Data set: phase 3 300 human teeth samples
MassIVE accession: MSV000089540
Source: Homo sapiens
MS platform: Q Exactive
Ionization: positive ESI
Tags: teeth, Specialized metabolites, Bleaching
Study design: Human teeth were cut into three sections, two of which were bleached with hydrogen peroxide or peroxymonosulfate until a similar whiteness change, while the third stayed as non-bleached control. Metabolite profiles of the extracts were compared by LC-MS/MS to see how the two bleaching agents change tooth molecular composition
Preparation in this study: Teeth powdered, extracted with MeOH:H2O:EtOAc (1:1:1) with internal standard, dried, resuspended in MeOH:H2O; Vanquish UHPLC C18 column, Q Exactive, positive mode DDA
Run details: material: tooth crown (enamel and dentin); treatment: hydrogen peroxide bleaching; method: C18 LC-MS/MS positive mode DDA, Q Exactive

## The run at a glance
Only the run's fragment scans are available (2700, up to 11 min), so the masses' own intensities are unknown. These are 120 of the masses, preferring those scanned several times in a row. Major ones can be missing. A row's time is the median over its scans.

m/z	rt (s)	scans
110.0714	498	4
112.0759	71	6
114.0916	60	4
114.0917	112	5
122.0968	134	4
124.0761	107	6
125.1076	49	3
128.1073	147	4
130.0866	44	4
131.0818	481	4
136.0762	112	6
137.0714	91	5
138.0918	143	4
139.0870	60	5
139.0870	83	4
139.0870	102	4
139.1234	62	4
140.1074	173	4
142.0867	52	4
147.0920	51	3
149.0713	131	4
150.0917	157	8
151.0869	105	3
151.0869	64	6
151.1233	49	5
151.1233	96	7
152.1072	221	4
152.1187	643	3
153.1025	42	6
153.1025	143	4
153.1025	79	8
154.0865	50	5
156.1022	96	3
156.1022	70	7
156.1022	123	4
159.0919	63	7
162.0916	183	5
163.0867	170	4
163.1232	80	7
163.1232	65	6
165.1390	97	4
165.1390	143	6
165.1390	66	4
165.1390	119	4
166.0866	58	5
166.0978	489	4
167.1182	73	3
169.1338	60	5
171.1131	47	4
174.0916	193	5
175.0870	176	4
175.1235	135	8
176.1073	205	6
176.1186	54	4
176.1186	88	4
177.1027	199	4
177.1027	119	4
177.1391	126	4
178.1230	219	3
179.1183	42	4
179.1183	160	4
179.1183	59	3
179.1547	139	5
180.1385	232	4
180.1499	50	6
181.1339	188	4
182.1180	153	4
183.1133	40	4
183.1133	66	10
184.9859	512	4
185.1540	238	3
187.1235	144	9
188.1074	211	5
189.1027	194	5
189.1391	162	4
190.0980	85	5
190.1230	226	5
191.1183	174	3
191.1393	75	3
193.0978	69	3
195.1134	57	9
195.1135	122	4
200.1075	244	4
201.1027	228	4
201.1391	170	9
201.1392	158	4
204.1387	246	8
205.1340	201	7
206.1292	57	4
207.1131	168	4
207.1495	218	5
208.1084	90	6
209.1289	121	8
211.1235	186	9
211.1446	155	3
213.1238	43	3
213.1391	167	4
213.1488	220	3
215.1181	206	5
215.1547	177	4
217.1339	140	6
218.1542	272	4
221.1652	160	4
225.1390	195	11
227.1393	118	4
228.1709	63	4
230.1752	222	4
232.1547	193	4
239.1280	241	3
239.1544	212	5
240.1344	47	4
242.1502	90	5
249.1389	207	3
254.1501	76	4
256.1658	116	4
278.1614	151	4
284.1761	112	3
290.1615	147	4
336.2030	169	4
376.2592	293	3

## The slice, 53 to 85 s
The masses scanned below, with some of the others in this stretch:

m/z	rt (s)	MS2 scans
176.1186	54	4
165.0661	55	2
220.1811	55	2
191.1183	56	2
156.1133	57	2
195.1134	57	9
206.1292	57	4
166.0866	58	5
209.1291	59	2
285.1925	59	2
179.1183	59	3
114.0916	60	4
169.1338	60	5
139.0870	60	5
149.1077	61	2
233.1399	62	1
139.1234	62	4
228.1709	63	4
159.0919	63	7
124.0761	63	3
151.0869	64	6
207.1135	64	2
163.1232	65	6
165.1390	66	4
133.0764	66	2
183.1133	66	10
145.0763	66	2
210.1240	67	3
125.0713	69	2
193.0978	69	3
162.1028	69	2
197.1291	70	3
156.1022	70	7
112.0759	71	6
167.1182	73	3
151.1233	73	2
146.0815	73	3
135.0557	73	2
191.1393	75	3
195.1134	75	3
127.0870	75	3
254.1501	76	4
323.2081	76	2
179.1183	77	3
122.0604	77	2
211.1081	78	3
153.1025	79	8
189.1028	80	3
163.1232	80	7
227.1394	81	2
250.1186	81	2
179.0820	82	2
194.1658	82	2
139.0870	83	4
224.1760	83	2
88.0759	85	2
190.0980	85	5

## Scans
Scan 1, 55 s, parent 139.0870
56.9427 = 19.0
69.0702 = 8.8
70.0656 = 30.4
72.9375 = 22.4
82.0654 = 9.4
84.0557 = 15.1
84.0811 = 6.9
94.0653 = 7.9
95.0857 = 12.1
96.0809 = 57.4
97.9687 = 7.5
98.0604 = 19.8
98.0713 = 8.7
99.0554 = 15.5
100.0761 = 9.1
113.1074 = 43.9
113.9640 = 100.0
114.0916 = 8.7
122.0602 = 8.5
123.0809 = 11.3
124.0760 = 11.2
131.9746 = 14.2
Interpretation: Tentative composition C7H11N2O+. Some main peaks are unassigned, so the spectrum may be mixed.

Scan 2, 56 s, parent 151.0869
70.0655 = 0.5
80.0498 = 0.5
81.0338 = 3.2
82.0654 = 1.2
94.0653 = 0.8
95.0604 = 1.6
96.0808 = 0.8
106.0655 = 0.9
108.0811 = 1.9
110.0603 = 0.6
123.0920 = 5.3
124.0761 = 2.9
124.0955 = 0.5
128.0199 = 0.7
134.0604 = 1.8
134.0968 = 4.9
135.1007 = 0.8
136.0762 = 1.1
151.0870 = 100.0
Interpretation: Likely formula C8H10N2O ([M+H]+, ion C8H11N2O+).
Fragment ions: 151.0870 = C8H11N2O+ precursor; 134.0604 = C8H8NO+; 124.0761 = C7H10NO+; 123.0920 = C7H11N2+; 110.0603 = C6H8NO+; 108.0811 = C7H10N+; 106.0655 = C7H8N+; 96.0808 = C6H10N+; 95.0604 = C5H7N2+; 94.0653 = C6H8N+; 82.0654 = C5H8N+; 81.0338 = C5H5O+; 80.0498 = C5H6N+; 70.0655 = C4H8N+

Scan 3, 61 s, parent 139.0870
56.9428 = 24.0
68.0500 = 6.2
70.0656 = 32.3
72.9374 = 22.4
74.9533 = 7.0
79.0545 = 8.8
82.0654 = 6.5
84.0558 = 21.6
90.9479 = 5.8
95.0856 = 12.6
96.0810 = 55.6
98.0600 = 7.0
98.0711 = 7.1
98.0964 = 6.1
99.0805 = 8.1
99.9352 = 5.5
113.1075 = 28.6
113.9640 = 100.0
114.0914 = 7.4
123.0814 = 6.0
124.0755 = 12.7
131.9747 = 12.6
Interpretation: Tentative composition C7H11N2O+. Some main peaks are unassigned, so the spectrum may be mixed.

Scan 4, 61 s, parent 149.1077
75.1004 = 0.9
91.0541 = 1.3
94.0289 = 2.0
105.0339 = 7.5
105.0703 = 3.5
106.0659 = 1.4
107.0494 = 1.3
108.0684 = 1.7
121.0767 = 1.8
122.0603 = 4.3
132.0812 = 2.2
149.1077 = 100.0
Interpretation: Tentative composition C9H13N2+.

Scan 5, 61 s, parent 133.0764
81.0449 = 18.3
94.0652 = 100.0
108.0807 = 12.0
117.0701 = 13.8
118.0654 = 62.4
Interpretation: Tentative composition C8H9N2+.
Fragment ions: 94.0652 = C6H8N+; 81.0449 = C4H5N2+

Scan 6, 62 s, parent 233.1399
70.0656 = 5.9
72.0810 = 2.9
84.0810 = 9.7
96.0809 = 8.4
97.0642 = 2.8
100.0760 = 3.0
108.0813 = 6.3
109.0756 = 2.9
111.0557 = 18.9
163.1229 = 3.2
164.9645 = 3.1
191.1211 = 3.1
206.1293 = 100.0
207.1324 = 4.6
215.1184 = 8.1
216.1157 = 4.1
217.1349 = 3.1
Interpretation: Ion formula C12H17N4O+; adduct and structure open.
Fragment ions: 206.1293 = C11H16N3O+; 111.0557 = C5H7N2O+; 108.0813 = C7H10N+; 96.0809 = C6H10N+; 84.0810 = C5H10N+; 70.0656 = C4H8N+

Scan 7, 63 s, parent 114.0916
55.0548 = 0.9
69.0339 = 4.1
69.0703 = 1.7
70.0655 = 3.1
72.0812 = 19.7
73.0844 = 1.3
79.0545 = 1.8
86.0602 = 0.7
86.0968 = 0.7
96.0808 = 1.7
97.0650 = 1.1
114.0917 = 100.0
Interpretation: Ion formula C6H12NO+; adduct and structure open.
Fragment ions: 114.0917 = C6H12NO+ precursor; 97.0650 = C6H9O+; 96.0808 = C6H10N+; 79.0545 = C6H7+; 72.0812 = C4H10N+; 70.0655 = C4H8N+; 69.0703 = C5H9+; 69.0339 = C4H5O+; 55.0548 = C4H7+

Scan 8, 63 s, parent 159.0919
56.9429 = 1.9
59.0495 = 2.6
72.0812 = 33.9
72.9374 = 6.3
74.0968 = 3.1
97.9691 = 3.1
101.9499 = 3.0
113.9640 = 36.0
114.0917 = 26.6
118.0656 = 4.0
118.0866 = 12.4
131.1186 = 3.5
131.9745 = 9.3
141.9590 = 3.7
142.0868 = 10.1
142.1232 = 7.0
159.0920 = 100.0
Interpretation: Tentative composition C10H11N2+. This scan alone may not settle the call.

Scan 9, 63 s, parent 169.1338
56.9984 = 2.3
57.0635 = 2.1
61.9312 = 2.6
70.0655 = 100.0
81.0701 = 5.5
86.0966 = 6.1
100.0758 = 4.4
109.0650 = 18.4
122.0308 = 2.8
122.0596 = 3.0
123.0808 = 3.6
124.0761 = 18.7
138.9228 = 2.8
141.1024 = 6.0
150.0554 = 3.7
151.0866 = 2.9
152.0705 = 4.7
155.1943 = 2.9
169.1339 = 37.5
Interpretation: Likely formula C9H16N2O ([M+H]+, ion C9H17N2O+).
Fragment ions: 169.1339 = C9H17N2O+ precursor; 141.1024 = C7H13N2O+; 124.0761 = C7H10NO+; 109.0650 = C7H9O+; 100.0758 = C5H10NO+; 86.0966 = C5H12N+; 81.0701 = C6H9+; 70.0655 = C4H8N+

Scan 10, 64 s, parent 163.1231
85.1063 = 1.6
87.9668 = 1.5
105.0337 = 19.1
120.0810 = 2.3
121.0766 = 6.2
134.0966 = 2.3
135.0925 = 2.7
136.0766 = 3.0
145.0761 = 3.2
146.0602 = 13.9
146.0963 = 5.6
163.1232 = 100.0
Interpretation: Ion formula C10H15N2+; adduct and structure open.

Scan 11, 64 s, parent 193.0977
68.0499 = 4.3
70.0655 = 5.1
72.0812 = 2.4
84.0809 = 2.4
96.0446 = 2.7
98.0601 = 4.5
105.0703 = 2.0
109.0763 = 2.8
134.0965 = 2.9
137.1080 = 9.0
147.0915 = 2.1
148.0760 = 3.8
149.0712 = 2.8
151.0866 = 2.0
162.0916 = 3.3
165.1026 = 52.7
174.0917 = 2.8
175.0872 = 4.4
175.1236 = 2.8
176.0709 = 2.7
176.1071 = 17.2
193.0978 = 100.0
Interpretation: Tentative composition C10H13N2O2+.
Fragment ions: 193.0978 = C10H13N2O2+ precursor; 176.0709 = C10H10NO2+; 175.0872 = C10H11N2O+; 165.1026 = C9H13N2O+; 149.0712 = C8H9N2O+; 148.0760 = C9H10NO+; 137.1080 = C8H13N2+; 134.0965 = C9H12N+; 109.0763 = C6H9N2+; 98.0601 = C5H8NO+; 96.0446 = C5H6NO+; 84.0809 = C5H10N+; 72.0812 = C4H10N+; 70.0655 = C4H8N+; 68.0499 = C4H6N+
Chance of each structure: 0.13 O=C1C2CCCN2C(=O)C2=CCCN12 as [M+H]+ (in silico); 0.04 Pelopurin A, O=C1C2CCCN2C(=O)C2(O)CCCN12 as [M+H-H2O]+; 0.83 not listed

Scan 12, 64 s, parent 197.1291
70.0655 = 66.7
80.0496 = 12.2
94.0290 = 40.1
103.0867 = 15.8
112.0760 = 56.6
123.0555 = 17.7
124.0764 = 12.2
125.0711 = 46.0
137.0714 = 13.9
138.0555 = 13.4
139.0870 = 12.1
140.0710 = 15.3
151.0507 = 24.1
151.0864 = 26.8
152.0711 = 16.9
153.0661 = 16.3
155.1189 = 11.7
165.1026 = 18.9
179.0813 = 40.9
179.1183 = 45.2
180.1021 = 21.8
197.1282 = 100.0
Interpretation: Tentative composition C10H17N2O2+.
Fragment ions: 197.1282 = C10H17N2O2+ precursor; 180.1021 = C10H14NO2+; 179.1183 = C10H15N2O+; 165.1026 = C9H13N2O+; 155.1189 = C8H15N2O+; 153.0661 = C7H9N2O2+; 152.0711 = C8H10NO2+; 151.0864 = C8H11N2O+; 140.0710 = C7H10NO2+; 139.0870 = C7H11N2O+; 138.0555 = C7H8NO2+; 137.0714 = C7H9N2O+; 125.0711 = C6H9N2O+; 124.0764 = C7H10NO+; 123.0555 = C6H7N2O+; 112.0760 = C6H10NO+; 103.0867 = C4H11N2O+; 94.0290 = C5H4NO+; 80.0496 = C5H6N+; 70.0655 = C4H8N+

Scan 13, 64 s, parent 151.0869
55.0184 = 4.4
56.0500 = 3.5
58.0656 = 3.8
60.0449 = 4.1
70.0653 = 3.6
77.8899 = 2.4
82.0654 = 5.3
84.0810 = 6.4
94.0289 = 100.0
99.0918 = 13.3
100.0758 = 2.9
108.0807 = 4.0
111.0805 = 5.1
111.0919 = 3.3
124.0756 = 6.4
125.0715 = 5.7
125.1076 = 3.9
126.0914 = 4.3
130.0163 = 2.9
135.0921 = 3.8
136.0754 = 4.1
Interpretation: Likely formula C8H10N2O ([M+H]+, ion C8H11N2O+).
Fragment ions: 125.0715 = C6H9N2O+; 124.0756 = C7H10NO+; 111.0805 = C7H11O+; 108.0807 = C7H10N+; 94.0289 = C5H4NO+; 84.0810 = C5H10N+; 82.0654 = C5H8N+; 60.0449 = C2H6NO+; 55.0184 = C3H3O+

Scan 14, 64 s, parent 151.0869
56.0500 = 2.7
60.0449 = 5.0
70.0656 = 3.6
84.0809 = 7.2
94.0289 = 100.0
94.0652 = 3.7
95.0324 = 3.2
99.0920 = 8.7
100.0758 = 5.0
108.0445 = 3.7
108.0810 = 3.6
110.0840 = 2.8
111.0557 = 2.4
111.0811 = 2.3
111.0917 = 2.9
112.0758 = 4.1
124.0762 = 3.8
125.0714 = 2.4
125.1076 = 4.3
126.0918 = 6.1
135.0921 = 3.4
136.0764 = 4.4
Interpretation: Likely formula C8H10N2O ([M+H]+, ion C8H11N2O+).
Fragment ions: 112.0758 = C6H10NO+; 94.0289 = C5H4NO+; 84.0809 = C5H10N+; 60.0449 = C2H6NO+

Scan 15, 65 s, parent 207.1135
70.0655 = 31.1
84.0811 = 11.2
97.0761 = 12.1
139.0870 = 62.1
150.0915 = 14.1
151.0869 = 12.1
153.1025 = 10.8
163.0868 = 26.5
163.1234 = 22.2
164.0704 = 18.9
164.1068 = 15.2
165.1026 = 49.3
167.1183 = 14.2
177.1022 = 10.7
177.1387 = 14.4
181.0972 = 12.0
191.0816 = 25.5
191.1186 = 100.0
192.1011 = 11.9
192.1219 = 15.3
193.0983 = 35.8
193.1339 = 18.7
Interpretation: Ion formula C11H15N2O2+; adduct and structure open. This scan alone may not settle the call.
Fragment ions: 193.0983 = C10H13N2O2+; 191.0816 = C10H11N2O2+; 181.0972 = C9H13N2O2+; 177.1022 = C10H13N2O+; 165.1026 = C9H13N2O+; 164.1068 = C10H14NO+; 164.0704 = C9H10NO2+; 163.1234 = C10H15N2+; 163.0868 = C9H11N2O+; 153.1025 = C8H13N2O+; 151.0869 = C8H11N2O+; 150.0915 = C9H12NO+; 139.0870 = C7H11N2O+; 97.0761 = C5H9N2+; 84.0811 = C5H10N+; 70.0655 = C4H8N+

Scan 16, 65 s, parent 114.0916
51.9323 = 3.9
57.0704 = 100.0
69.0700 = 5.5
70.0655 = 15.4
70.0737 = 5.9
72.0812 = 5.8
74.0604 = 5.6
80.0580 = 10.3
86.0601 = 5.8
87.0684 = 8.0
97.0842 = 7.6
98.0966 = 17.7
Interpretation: Likely formula C6H11NO ([M+H]+, ion C6H12NO+).
Fragment ions: 86.0601 = C4H8NO+; 74.0604 = C3H8NO+; 72.0812 = C4H10N+; 70.0655 = C4H8N+; 69.0700 = C5H9+; 57.0704 = C4H9+

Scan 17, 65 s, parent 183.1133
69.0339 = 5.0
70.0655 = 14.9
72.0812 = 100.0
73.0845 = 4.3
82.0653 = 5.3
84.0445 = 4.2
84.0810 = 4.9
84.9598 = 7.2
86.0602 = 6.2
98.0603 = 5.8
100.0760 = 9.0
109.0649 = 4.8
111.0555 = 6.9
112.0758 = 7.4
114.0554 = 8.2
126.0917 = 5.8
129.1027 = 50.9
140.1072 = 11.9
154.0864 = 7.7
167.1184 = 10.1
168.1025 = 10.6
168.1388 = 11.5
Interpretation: Tentative composition C9H15N2O2+.
Fragment ions: 154.0864 = C8H12NO2+; 140.1072 = C8H14NO+; 129.1027 = C6H13N2O+; 126.0917 = C7H12NO+; 114.0554 = C5H8NO2+; 112.0758 = C6H10NO+; 111.0555 = C5H7N2O+; 109.0649 = C7H9O+; 100.0760 = C5H10NO+; 98.0603 = C5H8NO+; 86.0602 = C4H8NO+; 84.0810 = C5H10N+; 84.0445 = C4H6NO+; 82.0653 = C5H8N+; 72.0812 = C4H10N+; 70.0655 = C4H8N+; 69.0339 = C4H5O+

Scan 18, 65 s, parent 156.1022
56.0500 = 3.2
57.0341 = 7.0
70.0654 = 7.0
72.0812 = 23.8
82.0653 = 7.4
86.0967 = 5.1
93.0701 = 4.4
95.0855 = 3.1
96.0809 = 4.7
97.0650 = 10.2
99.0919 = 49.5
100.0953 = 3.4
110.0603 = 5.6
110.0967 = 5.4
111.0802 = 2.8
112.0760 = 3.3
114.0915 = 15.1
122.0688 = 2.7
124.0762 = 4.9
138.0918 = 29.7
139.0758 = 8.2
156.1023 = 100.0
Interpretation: Likely formula C8H13NO2 ([M+H]+, ion C8H14NO2+).
Fragment ions: 156.1023 = C8H14NO2+ precursor; 139.0758 = C8H11O2+; 138.0918 = C8H12NO+; 124.0762 = C7H10NO+; 114.0915 = C6H12NO+; 112.0760 = C6H10NO+; 111.0802 = C7H11O+; 110.0967 = C7H12N+; 110.0603 = C6H8NO+; 97.0650 = C6H9O+; 96.0809 = C6H10N+; 95.0855 = C7H11+; 93.0701 = C7H9+; 86.0967 = C5H12N+; 82.0653 = C5H8N+; 72.0812 = C4H10N+; 70.0654 = C4H8N+; 57.0341 = C3H5O+; 56.0500 = C3H6N+

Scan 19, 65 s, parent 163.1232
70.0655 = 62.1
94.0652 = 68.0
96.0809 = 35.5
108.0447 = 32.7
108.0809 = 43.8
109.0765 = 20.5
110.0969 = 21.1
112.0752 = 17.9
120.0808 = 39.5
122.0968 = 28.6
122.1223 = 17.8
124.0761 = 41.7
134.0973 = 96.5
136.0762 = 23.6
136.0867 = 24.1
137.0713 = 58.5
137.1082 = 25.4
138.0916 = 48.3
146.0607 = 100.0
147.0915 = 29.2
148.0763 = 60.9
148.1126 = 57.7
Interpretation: Ion formula C10H15N2+; adduct and structure open.

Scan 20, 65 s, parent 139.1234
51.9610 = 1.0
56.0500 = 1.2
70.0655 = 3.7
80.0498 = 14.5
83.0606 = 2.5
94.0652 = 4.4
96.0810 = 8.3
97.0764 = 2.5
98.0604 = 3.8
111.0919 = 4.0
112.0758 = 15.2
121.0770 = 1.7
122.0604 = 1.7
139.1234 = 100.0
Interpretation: Tentative composition C8H15N2+.
Fragment ions: 139.1234 = C8H15N2+ precursor; 111.0919 = C6H11N2+; 97.0764 = C5H9N2+; 96.0810 = C6H10N+; 94.0652 = C6H8N+; 83.0606 = C4H7N2+; 80.0498 = C5H6N+; 70.0655 = C4H8N+; 56.0500 = C3H6N+

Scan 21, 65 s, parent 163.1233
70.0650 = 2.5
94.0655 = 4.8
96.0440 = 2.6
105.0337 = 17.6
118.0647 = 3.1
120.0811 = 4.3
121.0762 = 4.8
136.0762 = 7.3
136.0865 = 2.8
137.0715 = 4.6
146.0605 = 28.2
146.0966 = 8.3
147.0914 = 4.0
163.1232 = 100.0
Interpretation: Ion formula C10H15N2+; adduct and structure open.

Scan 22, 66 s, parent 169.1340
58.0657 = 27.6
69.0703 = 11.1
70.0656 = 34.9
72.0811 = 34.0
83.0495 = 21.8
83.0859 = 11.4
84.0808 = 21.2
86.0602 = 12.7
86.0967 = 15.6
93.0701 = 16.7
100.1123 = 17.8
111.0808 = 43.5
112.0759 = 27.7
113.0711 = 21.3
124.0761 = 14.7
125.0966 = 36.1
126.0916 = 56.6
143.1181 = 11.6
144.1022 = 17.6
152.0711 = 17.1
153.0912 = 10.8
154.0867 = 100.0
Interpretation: Tentative composition C9H17N2O+.
Fragment ions: 143.1181 = C7H15N2O+; 126.0916 = C7H12NO+; 125.0966 = C8H13O+; 124.0761 = C7H10NO+; 113.0711 = C5H9N2O+; 112.0759 = C6H10NO+; 111.0808 = C7H11O+; 100.1123 = C6H14N+; 93.0701 = C7H9+; 86.0967 = C5H12N+; 86.0602 = C4H8NO+; 84.0808 = C5H10N+; 83.0859 = C6H11+; 83.0495 = C5H7O+; 72.0811 = C4H10N+; 70.0656 = C4H8N+; 69.0703 = C5H9+; 58.0657 = C3H8N+

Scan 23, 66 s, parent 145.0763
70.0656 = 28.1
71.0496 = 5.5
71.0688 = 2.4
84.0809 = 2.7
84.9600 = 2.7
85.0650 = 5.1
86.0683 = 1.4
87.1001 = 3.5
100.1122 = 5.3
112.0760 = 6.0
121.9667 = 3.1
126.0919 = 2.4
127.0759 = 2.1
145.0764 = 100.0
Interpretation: Ion formula C9H9N2+; adduct and structure open.

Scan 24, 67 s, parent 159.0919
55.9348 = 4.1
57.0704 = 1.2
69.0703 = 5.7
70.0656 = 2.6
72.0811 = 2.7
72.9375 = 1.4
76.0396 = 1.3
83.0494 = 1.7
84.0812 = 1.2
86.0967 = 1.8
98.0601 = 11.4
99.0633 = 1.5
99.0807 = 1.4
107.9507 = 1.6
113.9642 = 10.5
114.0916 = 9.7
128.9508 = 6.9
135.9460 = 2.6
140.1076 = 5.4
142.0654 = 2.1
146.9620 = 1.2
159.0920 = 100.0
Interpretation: Tentative composition C10H11N2+. This scan alone may not settle the call.

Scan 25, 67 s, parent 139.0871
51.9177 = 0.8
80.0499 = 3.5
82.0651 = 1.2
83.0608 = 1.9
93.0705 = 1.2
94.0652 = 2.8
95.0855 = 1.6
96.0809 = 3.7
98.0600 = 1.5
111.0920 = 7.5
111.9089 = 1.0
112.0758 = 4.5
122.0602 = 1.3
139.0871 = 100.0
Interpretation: Likely formula C7H10N2O ([M+H]+, ion C7H11N2O+).
Fragment ions: 139.0871 = C7H11N2O+ precursor; 122.0602 = C7H8NO+; 112.0758 = C6H10NO+; 111.0920 = C6H11N2+; 98.0600 = C5H8NO+; 96.0809 = C6H10N+; 94.0652 = C6H8N+; 83.0608 = C4H7N2+; 82.0651 = C5H8N+; 80.0499 = C5H6N+

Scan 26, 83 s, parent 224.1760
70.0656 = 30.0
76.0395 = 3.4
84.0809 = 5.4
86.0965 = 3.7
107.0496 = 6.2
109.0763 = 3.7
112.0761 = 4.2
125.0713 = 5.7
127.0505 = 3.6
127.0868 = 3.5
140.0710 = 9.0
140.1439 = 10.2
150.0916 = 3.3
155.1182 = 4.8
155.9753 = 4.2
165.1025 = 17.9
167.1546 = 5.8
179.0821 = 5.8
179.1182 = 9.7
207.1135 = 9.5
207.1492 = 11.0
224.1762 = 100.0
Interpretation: Tentative composition C12H22N3O+.
Fragment ions: 224.1762 = C12H22N3O+ precursor; 207.1492 = C12H19N2O+; 179.1182 = C10H15N2O+; 167.1546 = C10H19N2+; 165.1025 = C9H13N2O+; 155.1182 = C8H15N2O+; 150.0916 = C9H12NO+; 140.1439 = C9H18N+; 127.0868 = C6H11N2O+; 125.0713 = C6H9N2O+; 112.0761 = C6H10NO+; 109.0763 = C6H9N2+; 107.0496 = C7H7O+; 86.0965 = C5H12N+; 84.0809 = C5H10N+; 70.0656 = C4H8N+

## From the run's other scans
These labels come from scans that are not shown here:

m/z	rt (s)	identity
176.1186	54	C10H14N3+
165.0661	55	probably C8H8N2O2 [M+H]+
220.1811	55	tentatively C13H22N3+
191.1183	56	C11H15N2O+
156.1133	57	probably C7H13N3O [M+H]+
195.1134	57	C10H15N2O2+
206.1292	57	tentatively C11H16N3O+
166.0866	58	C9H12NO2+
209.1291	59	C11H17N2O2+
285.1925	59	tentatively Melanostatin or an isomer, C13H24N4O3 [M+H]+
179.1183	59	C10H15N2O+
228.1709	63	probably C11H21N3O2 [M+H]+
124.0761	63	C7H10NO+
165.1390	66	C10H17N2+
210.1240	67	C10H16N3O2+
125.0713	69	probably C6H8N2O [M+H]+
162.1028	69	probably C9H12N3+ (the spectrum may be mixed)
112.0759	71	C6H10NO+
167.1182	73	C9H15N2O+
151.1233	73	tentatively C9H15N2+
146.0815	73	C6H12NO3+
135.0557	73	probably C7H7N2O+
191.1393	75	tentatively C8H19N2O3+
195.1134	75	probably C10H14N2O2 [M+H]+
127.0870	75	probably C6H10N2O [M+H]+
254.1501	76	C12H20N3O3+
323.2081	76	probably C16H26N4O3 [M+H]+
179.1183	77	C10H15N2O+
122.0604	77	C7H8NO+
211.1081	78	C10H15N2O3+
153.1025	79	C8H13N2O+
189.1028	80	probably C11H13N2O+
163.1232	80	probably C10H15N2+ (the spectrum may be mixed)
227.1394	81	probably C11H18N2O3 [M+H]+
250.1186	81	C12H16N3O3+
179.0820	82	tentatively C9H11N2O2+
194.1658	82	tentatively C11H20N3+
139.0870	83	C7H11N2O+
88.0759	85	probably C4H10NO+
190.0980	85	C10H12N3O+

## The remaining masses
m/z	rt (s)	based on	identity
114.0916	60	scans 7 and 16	probably C6H11NO [M+H]+
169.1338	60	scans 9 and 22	probably C9H16N2O [M+H]+
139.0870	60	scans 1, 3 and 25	probably C7H10N2O [M+H]+
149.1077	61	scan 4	tentatively C9H13N2+
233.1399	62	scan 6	C12H17N4O+
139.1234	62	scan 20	tentatively C8H15N2+
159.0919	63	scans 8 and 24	tentatively C10H11N2+
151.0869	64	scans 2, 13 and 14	probably C8H10N2O [M+H]+
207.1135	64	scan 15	probably C11H15N2O2+
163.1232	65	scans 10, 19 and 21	probably C10H15N2+
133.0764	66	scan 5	tentatively C8H9N2+
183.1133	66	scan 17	tentatively C9H15N2O2+
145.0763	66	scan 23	probably C9H9N2+
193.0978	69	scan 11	tentatively C10H13N2O2+
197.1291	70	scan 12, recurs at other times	tentatively C10H17N2O2+ (perhaps background, or a peak's tail)
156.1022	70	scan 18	probably C8H13NO2 [M+H]+
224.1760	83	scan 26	tentatively C12H22N3O+